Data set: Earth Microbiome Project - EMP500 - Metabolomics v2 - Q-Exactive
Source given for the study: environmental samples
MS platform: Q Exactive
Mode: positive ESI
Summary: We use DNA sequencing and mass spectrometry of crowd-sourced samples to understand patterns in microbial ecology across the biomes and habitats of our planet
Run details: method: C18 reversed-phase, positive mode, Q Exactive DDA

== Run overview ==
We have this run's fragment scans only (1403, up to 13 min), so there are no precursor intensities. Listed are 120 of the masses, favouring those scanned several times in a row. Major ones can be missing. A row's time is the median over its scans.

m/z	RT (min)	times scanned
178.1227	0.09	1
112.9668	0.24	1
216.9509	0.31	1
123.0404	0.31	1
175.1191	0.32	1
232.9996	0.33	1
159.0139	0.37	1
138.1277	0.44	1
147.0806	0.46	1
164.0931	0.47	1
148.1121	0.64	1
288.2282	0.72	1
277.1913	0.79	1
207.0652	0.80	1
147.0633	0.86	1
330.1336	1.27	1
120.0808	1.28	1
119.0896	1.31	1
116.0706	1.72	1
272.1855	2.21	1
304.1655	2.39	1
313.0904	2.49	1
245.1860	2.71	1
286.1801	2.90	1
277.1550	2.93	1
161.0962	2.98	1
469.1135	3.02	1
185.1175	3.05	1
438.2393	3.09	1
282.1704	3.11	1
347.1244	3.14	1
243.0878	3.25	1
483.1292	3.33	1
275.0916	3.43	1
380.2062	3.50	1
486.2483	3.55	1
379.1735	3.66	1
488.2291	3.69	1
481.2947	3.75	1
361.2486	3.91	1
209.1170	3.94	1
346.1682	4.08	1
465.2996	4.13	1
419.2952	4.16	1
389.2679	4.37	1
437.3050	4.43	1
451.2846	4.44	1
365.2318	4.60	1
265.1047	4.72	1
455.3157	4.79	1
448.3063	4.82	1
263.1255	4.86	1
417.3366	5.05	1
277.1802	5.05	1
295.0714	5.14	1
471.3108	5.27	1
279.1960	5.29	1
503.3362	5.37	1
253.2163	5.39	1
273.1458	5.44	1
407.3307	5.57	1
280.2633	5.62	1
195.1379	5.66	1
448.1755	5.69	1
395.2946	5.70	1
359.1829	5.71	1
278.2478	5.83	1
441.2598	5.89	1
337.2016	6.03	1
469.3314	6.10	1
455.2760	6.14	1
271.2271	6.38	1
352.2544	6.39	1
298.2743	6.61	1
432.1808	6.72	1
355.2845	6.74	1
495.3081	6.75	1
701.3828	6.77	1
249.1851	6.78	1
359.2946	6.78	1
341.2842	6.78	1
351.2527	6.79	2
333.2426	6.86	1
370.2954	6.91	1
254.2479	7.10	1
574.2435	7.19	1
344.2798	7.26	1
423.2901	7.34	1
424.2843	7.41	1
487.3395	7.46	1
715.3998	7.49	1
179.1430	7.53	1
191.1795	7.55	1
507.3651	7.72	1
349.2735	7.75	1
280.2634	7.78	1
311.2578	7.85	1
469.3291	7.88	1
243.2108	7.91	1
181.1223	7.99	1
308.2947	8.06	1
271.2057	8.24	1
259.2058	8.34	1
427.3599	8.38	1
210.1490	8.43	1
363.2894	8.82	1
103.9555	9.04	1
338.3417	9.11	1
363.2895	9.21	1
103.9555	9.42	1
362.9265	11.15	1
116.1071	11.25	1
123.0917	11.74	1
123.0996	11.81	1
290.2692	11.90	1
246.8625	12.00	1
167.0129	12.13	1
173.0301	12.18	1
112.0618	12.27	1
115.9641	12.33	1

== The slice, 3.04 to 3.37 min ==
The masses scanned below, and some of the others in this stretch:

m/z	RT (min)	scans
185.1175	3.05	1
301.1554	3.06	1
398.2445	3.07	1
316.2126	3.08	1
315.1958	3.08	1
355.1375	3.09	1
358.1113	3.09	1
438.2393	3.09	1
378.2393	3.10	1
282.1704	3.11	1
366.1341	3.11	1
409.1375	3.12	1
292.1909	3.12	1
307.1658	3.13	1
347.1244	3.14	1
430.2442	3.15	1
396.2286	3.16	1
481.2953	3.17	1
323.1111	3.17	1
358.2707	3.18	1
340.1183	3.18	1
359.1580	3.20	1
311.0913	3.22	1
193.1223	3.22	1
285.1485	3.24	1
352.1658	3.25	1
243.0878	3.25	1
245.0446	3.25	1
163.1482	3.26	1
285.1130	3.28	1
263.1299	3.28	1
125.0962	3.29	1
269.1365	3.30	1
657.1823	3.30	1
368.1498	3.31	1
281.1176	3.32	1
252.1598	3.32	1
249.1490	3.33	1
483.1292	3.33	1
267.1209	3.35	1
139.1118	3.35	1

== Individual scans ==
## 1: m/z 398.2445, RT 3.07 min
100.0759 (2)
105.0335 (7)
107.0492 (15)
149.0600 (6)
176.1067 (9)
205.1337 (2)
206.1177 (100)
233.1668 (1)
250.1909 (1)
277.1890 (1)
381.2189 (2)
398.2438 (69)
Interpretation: Formula candidates: C23H32N3O3+, score 0.85. The first would be C23H31N3O3 as [M+H]+. Assuming C23H32N3O3+: assigned product ions: 206.1177 C12H16NO2+, 176.1067 C11H14NO+, 149.0600 C9H9O2+, 107.0492 C7H7O+, 105.0335 C7H5O+.

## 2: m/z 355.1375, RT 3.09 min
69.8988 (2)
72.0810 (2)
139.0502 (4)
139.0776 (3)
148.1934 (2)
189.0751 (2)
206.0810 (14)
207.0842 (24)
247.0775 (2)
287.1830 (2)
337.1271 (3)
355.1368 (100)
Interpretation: Neutral losses: H2O to 337.1271. Low-mass fragments fit 139.0502 C6H7N2O2+, 72.0810 C4H10N+.

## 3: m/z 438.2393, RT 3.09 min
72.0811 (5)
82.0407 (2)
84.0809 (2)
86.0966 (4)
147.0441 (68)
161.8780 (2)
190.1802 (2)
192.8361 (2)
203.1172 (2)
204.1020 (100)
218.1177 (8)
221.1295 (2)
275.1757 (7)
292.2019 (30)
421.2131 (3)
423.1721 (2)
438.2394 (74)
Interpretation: C25H31N3O4, [M+H]+: Dicoumaroyl Spermidine or an isomer (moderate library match). O=C(C=Cc1ccc(O)cc1)NCCCCNCCCNC(=O)C=Cc1ccc(O)cc1. Class: Benzenoids / Benzene and substituted derivatives.
Peaks: 72.0811: C4H10N+ | 147.0441: C9H7O2+ | 203.1172: C12H15N2O+ | 204.1020: C12H14NO2+ | 275.1757: C16H23N2O2+ | 292.2019: C16H26N3O2+ | 421.2131: C25H29N2O4+ loss of NH3 | 438.2394: C25H32N3O4+ precursor

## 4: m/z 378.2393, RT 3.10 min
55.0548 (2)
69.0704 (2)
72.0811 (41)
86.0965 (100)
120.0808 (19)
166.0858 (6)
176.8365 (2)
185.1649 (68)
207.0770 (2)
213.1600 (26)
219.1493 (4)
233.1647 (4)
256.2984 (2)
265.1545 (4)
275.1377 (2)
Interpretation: Likely formula C20H31N3O4 ([M+H]+, ion C20H32N3O4+).
Peaks: 72.0811: C4H10N+ | 86.0965: C5H12N+ | 120.0808: C8H10N+ | 166.0858: C9H12NO2+ | 185.1649: C10H21N2O+ | 213.1600: C11H21N2O2+ | 265.1545: C14H21N2O3+
Ranked candidates for C20H31N3O4 [M+H]+: 44% Ile-Val-Phe, CCC(C)C(N)C(=O)NC(C(=O)NC(Cc1ccccc1)C(=O)O)C(C)C | 4% Leu-Val-Phe, CC(C)CC(N)C(=O)NC(C(=O)NC(Cc1ccccc1)C(=O)O)C(C)C | 3% Val-Ile-Phe, CCC(C)C(NC(=O)C(N)C(C)C)C(=O)NC(Cc1ccccc1)C(=O)O | 49% other

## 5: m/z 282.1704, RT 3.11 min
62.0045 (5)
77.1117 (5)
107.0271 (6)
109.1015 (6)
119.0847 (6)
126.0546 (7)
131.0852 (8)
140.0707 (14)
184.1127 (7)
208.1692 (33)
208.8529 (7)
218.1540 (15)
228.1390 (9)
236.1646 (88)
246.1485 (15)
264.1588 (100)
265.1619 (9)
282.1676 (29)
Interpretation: Likely formula C15H23NO4 ([M+H]+, ion C15H24NO4+).
Peaks: 109.1015: C8H13+ | 119.0847: C9H11+ | 126.0546: C6H8NO2+ | 140.0707: C7H10NO2+ | 184.1127: C13H14N+ | 208.1692: C13H22NO+ loss of C2H2O3 | 218.1540: C14H20NO+ loss of CH2O2 + H2O | 228.1390: C15H18NO+ loss of 3 H2O | 236.1646: C14H22NO2+ loss of CH2O2 | 246.1485: C15H20NO2+ loss of 2 H2O | 264.1588: C15H22NO3+ loss of H2O | 282.1676: C15H24NO4+ precursor
Ranked candidates for C15H23NO4 [M+H]+: 8% Myxofacycline C, CC(C)CCCCC(=O)c1cc(CCCC(=O)O)no1 | 7% CCC1C(=O)NC(C=O)(C(O)C2C=CCCC2)C1(C)O | 6% Dainic Acid A, CC(C)=CCC=C(C)C1CNC(C(=O)O)C1CC(=O)O | 4% CC12OC(=O)C1(CC1CCCCC1)NC(=O)C2CCO (in silico) | 4% CC=CCCCCC(O)C12NC(=O)C(C)C1(C)OC2=O | 71% other

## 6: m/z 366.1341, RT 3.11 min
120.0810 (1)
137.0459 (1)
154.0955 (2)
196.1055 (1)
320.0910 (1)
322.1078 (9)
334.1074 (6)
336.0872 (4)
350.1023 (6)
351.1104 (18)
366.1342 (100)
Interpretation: Ion formula C21H20NO5+; adduct and structure open.
Peaks: 120.0810: C8H10N+ | 322.1078: C19H16NO4+ loss of C2H4O | 334.1074: C20H16NO4+ loss of CH4O | 336.0872: C19H14NO5+ loss of C2H6 | 350.1023: C20H16NO5+ loss of CH4 | 351.1104: C20H17NO5+• | 366.1342: C21H20NO5+ precursor

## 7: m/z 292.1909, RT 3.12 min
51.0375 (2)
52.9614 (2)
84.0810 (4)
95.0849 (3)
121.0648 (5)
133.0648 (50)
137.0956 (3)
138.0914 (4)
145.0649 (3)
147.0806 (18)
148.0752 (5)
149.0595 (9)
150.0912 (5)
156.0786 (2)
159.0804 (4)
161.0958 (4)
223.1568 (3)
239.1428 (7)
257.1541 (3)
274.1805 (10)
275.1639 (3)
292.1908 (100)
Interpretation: Likely formula C17H25NO3 ([M+H]+, ion C17H26NO3+).
Peaks: 84.0810: C5H10N+ | 95.0849: C7H11+ | 121.0648: C8H9O+ | 133.0648: C9H9O+ | 137.0956: C9H13O+ | 138.0914: C8H12NO+ | 145.0649: C10H9O+ | 147.0806: C10H11O+ | 148.0752: C9H10NO+ | 149.0595: C9H9O2+ | 150.0912: C9H12NO+ | 159.0804: C11H11O+ | 161.0958: C11H13O+ | 239.1428: C17H19O+ loss of 2 H2O + NH3 | 257.1541: C17H21O2+ loss of H2O + NH3 | 274.1805: C17H24NO2+ loss of H2O | 275.1639: C17H23O3+ loss of NH3 | 292.1908: C17H26NO3+ precursor

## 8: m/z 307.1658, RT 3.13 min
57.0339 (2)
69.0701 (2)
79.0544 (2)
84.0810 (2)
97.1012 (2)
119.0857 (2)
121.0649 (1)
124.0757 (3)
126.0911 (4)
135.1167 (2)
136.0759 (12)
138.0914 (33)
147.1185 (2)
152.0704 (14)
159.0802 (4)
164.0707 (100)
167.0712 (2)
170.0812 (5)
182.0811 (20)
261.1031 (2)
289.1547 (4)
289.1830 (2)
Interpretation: Ion formula C16H23N2O4+; adduct and structure open.
Peaks: 136.0759: C8H10NO+ | 138.0914: C8H12NO+ | 152.0704: C8H10NO2+ | 164.0707: C9H10NO2+ | 170.0812: C8H12NO3+ | 182.0811: C9H12NO3+

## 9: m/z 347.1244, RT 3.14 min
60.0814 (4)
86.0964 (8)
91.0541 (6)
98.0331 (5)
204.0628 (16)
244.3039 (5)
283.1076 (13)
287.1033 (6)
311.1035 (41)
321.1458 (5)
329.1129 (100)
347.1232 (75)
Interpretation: Tentative composition C17H19N2O6+.
Peaks: 86.0964: C5H12N+ | 91.0541: C7H7+ | 283.1076: C16H15N2O3+ loss of CH2O2 + H2O | 287.1033: C15H15N2O4+ loss of C2H4O2 | 311.1035: C17H15N2O4+ loss of 2 H2O | 329.1129: C17H17N2O5+ loss of H2O | 347.1232: C17H19N2O6+ precursor

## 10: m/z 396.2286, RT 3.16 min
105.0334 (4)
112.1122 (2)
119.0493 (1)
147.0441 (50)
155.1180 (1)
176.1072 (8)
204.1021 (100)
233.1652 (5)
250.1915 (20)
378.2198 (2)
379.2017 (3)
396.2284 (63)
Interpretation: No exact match. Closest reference: Dicoumaroyl Spermidine, O=C(C=Cc1ccc(O)cc1)NCCCCNCCCNC(=O)C=Cc1ccc(O)cc1 ([M+H]+ 438.2387), shifted by -42.0106 (-C2H2O). That gives C23H29N3O3 ([M+H]+). The formula is firmer than the structure.
Peaks: 105.0334: C7H5O+ | 119.0493: C8H7O+ | 147.0441: C9H7O2+ | 204.1021: C12H14NO2+ | 233.1652: C14H21N2O+ | 250.1915: C14H24N3O+ | 379.2017: C23H27N2O3+ loss of NH3 | 396.2284: C23H30N3O3+ precursor

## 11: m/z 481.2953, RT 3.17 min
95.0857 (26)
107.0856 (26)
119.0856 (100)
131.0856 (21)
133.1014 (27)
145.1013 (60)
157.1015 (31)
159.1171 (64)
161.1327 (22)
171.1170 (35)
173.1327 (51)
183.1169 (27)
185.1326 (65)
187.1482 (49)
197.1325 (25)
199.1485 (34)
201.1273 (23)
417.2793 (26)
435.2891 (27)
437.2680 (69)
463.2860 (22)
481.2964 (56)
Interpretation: The ion is best explained as C30H41O5+.
Peaks: 95.0857: C7H11+ | 107.0856: C8H11+ | 119.0856: C9H11+ | 157.1015: C12H13+ | 159.1171: C12H15+ | 161.1327: C12H17+ | 171.1170: C13H15+ | 173.1327: C13H17+ | 183.1169: C14H15+ | 185.1326: C14H17+ | 187.1482: C14H19+ | 197.1325: C15H17+ | 199.1485: C15H19+ | 201.1273: C14H17O+ | 417.2793: C29H37O2+ loss of CH2O2 + H2O | 435.2891: C29H39O3+ loss of CH2O2 | 437.2680: C28H37O4+ loss of C2H4O | 481.2964: C30H41O5+ precursor

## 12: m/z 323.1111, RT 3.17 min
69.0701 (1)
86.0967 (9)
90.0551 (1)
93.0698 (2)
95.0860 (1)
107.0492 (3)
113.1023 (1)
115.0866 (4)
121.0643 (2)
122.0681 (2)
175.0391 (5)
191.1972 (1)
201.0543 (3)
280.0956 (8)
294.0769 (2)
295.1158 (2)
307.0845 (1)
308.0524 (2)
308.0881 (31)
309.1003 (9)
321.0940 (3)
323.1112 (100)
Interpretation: Low-mass fragments fit 115.0866 C5H11N2O+, 107.0492 C7H7O+, 93.0698 C7H9+, 86.0967 C5H12N+.

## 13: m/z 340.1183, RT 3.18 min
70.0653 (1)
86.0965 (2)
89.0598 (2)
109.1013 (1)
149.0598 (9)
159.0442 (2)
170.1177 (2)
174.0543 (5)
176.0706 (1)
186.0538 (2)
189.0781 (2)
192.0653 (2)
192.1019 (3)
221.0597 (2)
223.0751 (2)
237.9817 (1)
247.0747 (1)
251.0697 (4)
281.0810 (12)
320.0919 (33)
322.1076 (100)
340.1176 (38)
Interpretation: Likely formula C19H17NO5 ([M+H]+, ion C19H18NO5+).
Peaks: 149.0598: C9H9O2+ | 174.0543: C10H8NO2+ | 251.0697: C16H11O3+ loss of C3H7NO2 | 281.0810: C17H13O4+ loss of C2H5NO | 322.1076: C19H16NO4+ loss of H2O | 340.1176: C19H18NO5+ precursor
Ranked candidates for C19H17NO5 [M+H]+: 25% OC1c2ccc3c(c2CN2CCc4cc5c(cc4C12)OCO5)OCO3 | 4% OC12c3cc4c(cc3CCN1CCc1cc3c(cc12)OCO3)OCO4 (in silico) | 71% other

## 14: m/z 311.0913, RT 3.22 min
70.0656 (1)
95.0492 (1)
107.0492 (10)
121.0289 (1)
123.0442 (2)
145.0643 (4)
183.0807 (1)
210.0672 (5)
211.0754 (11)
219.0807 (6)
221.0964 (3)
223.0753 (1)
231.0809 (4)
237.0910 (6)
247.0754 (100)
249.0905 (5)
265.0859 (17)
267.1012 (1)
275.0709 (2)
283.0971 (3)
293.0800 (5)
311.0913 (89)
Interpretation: Ion formula C18H15O5+; adduct and structure open.
Peaks: 107.0492: C7H7O+ | 145.0643: C10H9O+ | 211.0754: C14H11O2+ | 219.0807: C16H11O+ loss of C2H4O4 | 237.0910: C16H13O2+ loss of C2H2O3 | 247.0754: C17H11O2+ loss of CH2O2 + H2O | 249.0905: C17H13O2+ loss of CH2O3 | 265.0859: C17H13O3+ loss of CH2O2 | 293.0800: C18H13O4+ loss of H2O | 311.0913: C18H15O5+ precursor

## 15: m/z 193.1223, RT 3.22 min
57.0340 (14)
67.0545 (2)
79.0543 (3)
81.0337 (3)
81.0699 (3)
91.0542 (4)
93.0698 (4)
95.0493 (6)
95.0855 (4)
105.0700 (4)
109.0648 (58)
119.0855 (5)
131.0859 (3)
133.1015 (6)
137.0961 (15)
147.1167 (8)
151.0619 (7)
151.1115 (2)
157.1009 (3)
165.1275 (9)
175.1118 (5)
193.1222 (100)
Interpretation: Ion formula C12H17O2+; adduct and structure open.
Peaks: 57.0340: C3H5O+ | 67.0545: C5H7+ | 79.0543: C6H7+ | 81.0337: C5H5O+ | 81.0699: C6H9+ | 91.0542: C7H7+ | 93.0698: C7H9+ | 95.0493: C6H7O+ loss of C6H10O | 95.0855: C7H11+ loss of C5H6O2 | 105.0700: C8H9+ loss of C4H8O2 | 109.0648: C7H9O+ loss of C5H8O | 119.0855: C9H11+ loss of C3H6O2 | 137.0961: C9H13O+ loss of C3H4O | 151.1115: C10H15O+ loss of C2H2O | 157.1009: C12H13+ loss of 2 H2O | 165.1275: C11H17O+ loss of CO | 175.1118: C12H15O+ loss of H2O | 193.1222: C12H17O2+ precursor

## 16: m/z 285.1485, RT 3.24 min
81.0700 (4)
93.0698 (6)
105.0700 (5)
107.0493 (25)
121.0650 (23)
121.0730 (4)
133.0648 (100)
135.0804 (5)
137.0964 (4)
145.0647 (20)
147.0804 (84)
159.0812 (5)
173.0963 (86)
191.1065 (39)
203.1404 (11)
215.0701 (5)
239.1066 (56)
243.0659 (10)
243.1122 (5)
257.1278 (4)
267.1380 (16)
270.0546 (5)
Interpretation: Ion formula C18H21O3+; adduct and structure open.
Peaks: 81.0700: C6H9+ | 93.0698: C7H9+ | 105.0700: C8H9+ | 107.0493: C7H7O+ | 121.0650: C8H9O+ | 133.0648: C9H9O+ | 135.0804: C9H11O+ | 137.0964: C9H13O+ | 145.0647: C10H9O+ | 147.0804: C10H11O+ | 159.0812: C11H11O+ | 173.0963: C12H13O+ | 191.1065: C12H15O2+ loss of C6H6O | 215.0701: C13H11O3+ loss of C5H10 | 239.1066: C16H15O2+ loss of C2H6O | 267.1380: C18H19O2+ loss of H2O

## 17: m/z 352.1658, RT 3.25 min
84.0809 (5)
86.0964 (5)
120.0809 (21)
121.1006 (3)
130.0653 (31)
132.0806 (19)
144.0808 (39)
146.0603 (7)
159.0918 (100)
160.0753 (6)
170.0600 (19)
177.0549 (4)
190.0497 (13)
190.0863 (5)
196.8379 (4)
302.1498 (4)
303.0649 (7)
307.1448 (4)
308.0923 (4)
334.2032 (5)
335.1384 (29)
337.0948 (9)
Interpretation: [M+H]+, C20H21N3O3, NC(Cc1c[nH]c2ccccc12)C(=O)NC(Cc1ccccc1)C(=O)O, Trp-Phe [level 2].
Peaks: 120.0809: C8H10N+ phenylalanine immonium | 130.0653: C9H8N+ indolylmethyl (quinolinium) | 132.0806: C9H10N+ from *Cc1c[nH]c2ccccc12 | 144.0808: C10H10N+ | 146.0603: C9H8NO+ | 159.0918: C10H11N2+ tryptophan immonium | 160.0753: C10H10NO+ | 170.0600: C11H8NO+ | 307.1448: C19H19N2O2+ loss of CH3NO | 335.1384: C20H19N2O3+ loss of NH3

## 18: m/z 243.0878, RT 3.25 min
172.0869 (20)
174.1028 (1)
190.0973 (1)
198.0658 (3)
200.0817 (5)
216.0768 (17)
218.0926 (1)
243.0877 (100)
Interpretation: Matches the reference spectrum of lumichrome. Formula C12H10N4O2, ion [M+H]+, structure Cc1cc2nc3nc(O)nc(O)c3nc2cc1C. Class: Organoheterocyclic compounds / Pteridines and derivatives.
Peaks: 172.0869: C10H10N3+ loss of C2HNO2 | 198.0658: C11H8N3O+ loss of CH3NO | 200.0817: C11H10N3O+ loss of HNCO | 216.0768: C11H10N3O2+ loss of HCN | 243.0877: C12H11N4O2+ precursor

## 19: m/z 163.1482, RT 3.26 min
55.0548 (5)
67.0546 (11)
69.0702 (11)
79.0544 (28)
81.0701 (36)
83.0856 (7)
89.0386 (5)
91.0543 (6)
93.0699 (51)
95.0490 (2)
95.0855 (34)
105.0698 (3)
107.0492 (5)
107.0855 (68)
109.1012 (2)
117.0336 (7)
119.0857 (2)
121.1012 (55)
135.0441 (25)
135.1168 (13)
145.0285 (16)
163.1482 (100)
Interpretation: Ion formula C12H19+; adduct and structure open.
Peaks: 55.0548: C4H7+ | 67.0546: C5H7+ loss of C7H12 | 69.0702: C5H9+ loss of C7H10 | 79.0544: C6H7+ loss of C6H12 | 81.0701: C6H9+ loss of C6H10 | 83.0856: C6H11+ loss of C6H8 | 91.0543: C7H7+ loss of C5H12 | 93.0699: C7H9+ loss of C5H10 | 95.0855: C7H11+ loss of C5H8 | 105.0698: C8H9+ loss of C4H10 | 107.0855: C8H11+ loss of C4H8 | 163.1482: C12H19+ precursor

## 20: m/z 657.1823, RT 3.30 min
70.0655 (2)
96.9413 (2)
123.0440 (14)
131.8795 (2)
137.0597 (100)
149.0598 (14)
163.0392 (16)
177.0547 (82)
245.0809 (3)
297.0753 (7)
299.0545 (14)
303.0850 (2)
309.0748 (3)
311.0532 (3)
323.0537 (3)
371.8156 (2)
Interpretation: Ion formula C32H33O15+; adduct and structure open.
Peaks: 123.0440: C7H7O2+ | 137.0597: C8H9O2+ | 149.0598: C9H9O2+ | 163.0392: C9H7O3+ | 177.0547: C10H9O3+ | 297.0753: C17H13O5+ | 299.0545: C16H11O6+

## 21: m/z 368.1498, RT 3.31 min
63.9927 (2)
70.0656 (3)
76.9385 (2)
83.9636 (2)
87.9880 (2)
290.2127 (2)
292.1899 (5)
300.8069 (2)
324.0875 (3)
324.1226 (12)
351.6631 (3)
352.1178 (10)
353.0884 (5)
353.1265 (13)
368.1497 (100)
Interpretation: Formula candidates: C21H22NO5+, score 0.85. Assuming C21H22NO5+: peaks explained: 352.1178 C20H18NO5+, 324.1226 C19H18NO4+, 324.0875 C18H14NO5+, 70.0656 C4H8N+.

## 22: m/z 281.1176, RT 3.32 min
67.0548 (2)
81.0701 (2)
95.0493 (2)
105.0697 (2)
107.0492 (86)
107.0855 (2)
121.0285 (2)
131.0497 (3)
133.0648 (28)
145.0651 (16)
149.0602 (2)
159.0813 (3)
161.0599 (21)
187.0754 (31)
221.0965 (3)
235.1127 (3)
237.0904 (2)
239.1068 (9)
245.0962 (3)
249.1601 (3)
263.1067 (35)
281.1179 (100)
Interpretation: Ion formula C18H17O3+; adduct and structure open.
Peaks: 107.0492: C7H7O+ | 133.0648: C9H9O+ | 145.0651: C10H9O+ | 161.0599: C10H9O2+ | 187.0754: C12H11O2+ loss of C6H6O | 239.1068: C16H15O2+ loss of C2H2O | 263.1067: C18H15O2+ loss of H2O | 281.1179: C18H17O3+ precursor

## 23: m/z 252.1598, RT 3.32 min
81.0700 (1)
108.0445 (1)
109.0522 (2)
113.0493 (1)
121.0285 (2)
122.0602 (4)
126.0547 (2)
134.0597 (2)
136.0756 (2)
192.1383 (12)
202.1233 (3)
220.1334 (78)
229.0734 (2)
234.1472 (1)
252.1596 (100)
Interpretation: Likely formula C14H21NO3 ([M+H]+, ion C14H22NO3+).
Peaks: 122.0602: C7H8NO+ | 192.1383: C12H18NO+ loss of C2H4O2 | 220.1334: C13H18NO2+ loss of CH4O | 252.1596: C14H22NO3+ precursor
Ranked candidates for C14H21NO3 [M+H]+: 10% COC(=O)CCCCCCCc1ccc(O)cn1 (in silico) | 90% other

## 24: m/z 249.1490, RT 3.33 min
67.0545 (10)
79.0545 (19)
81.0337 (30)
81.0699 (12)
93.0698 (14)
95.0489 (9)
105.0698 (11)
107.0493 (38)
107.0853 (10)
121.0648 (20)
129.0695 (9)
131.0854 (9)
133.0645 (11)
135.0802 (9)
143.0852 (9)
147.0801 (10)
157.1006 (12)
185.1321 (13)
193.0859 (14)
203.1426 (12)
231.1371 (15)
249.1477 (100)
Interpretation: Ion formula C15H21O3+; adduct and structure open.
Peaks: 67.0545: C5H7+ | 79.0545: C6H7+ | 81.0337: C5H5O+ | 81.0699: C6H9+ | 93.0698: C7H9+ | 95.0489: C6H7O+ | 105.0698: C8H9+ | 107.0493: C7H7O+ | 107.0853: C8H11+ | 121.0648: C8H9O+ | 129.0695: C10H9+ | 133.0645: C9H9O+ | 135.0802: C9H11O+ | 143.0852: C11H11+ | 147.0801: C10H11O+ | 157.1006: C12H13+ loss of C3H8O3 | 185.1321: C14H17+ loss of CH2O2 + H2O | 193.0859: C11H13O3+ loss of C4H8 | 203.1426: C14H19O+ loss of CH2O2 | 231.1371: C15H19O2+ loss of H2O | 249.1477: C15H21O3+ precursor

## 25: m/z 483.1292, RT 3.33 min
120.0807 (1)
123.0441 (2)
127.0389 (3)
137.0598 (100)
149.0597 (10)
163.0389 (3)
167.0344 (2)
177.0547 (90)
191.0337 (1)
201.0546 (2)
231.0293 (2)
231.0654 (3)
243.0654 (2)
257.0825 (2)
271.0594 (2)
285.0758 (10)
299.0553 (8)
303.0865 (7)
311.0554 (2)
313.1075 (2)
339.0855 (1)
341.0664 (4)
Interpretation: Likely formula C25H22O10 ([M+H]+, ion C25H23O10+).
Peaks: 137.0598: C8H9O2+ | 149.0597: C9H9O2+ | 177.0547: C10H9O3+ | 285.0758: C16H13O5+ | 299.0553: C16H11O6+ | 303.0865: C16H15O6+ | 341.0664: C18H13O7+

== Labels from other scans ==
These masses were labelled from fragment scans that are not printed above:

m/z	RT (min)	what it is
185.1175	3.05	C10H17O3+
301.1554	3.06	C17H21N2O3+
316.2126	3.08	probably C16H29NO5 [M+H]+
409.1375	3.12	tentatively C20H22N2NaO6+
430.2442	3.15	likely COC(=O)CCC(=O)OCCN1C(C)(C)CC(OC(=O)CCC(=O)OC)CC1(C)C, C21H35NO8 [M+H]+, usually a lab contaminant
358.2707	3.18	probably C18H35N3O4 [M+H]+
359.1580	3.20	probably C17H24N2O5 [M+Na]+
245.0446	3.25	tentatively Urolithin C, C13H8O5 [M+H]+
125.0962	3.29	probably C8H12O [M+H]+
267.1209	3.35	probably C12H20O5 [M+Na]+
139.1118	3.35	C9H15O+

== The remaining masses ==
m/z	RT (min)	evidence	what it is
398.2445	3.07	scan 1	unassigned
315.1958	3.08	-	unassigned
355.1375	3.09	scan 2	unassigned
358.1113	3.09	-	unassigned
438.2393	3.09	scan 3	tentatively Dicoumaroyl Spermidine or an isomer, C25H31N3O4 [M+H]+
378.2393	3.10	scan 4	probably C20H31N3O4 [M+H]+
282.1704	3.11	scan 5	probably C15H23NO4 [M+H]+
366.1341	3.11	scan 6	C21H20NO5+
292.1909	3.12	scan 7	probably C17H25NO3 [M+H]+
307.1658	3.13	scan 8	C16H23N2O4+
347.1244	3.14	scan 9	tentatively C17H19N2O6+
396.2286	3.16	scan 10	probably C23H29N3O3 [M+H]+
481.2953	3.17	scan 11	C30H41O5+
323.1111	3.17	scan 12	unassigned
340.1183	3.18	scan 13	probably C19H17NO5 [M+H]+
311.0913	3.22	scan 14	C18H15O5+
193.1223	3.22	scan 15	C12H17O2+
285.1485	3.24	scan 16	C18H21O3+
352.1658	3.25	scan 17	putatively Trp-Phe, C20H21N3O3 [M+H]+
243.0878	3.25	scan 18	putatively lumichrome, C12H10N4O2 [M+H]+
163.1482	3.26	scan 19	C12H19+
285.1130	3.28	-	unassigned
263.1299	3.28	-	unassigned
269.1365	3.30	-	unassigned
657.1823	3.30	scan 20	C32H33O15+
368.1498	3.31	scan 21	unassigned
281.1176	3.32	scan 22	C18H17O3+
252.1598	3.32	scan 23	probably C14H21NO3 [M+H]+
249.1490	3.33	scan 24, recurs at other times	C15H21O3+ (perhaps background, or a peak's tail)
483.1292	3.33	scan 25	probably C25H22O10 [M+H]+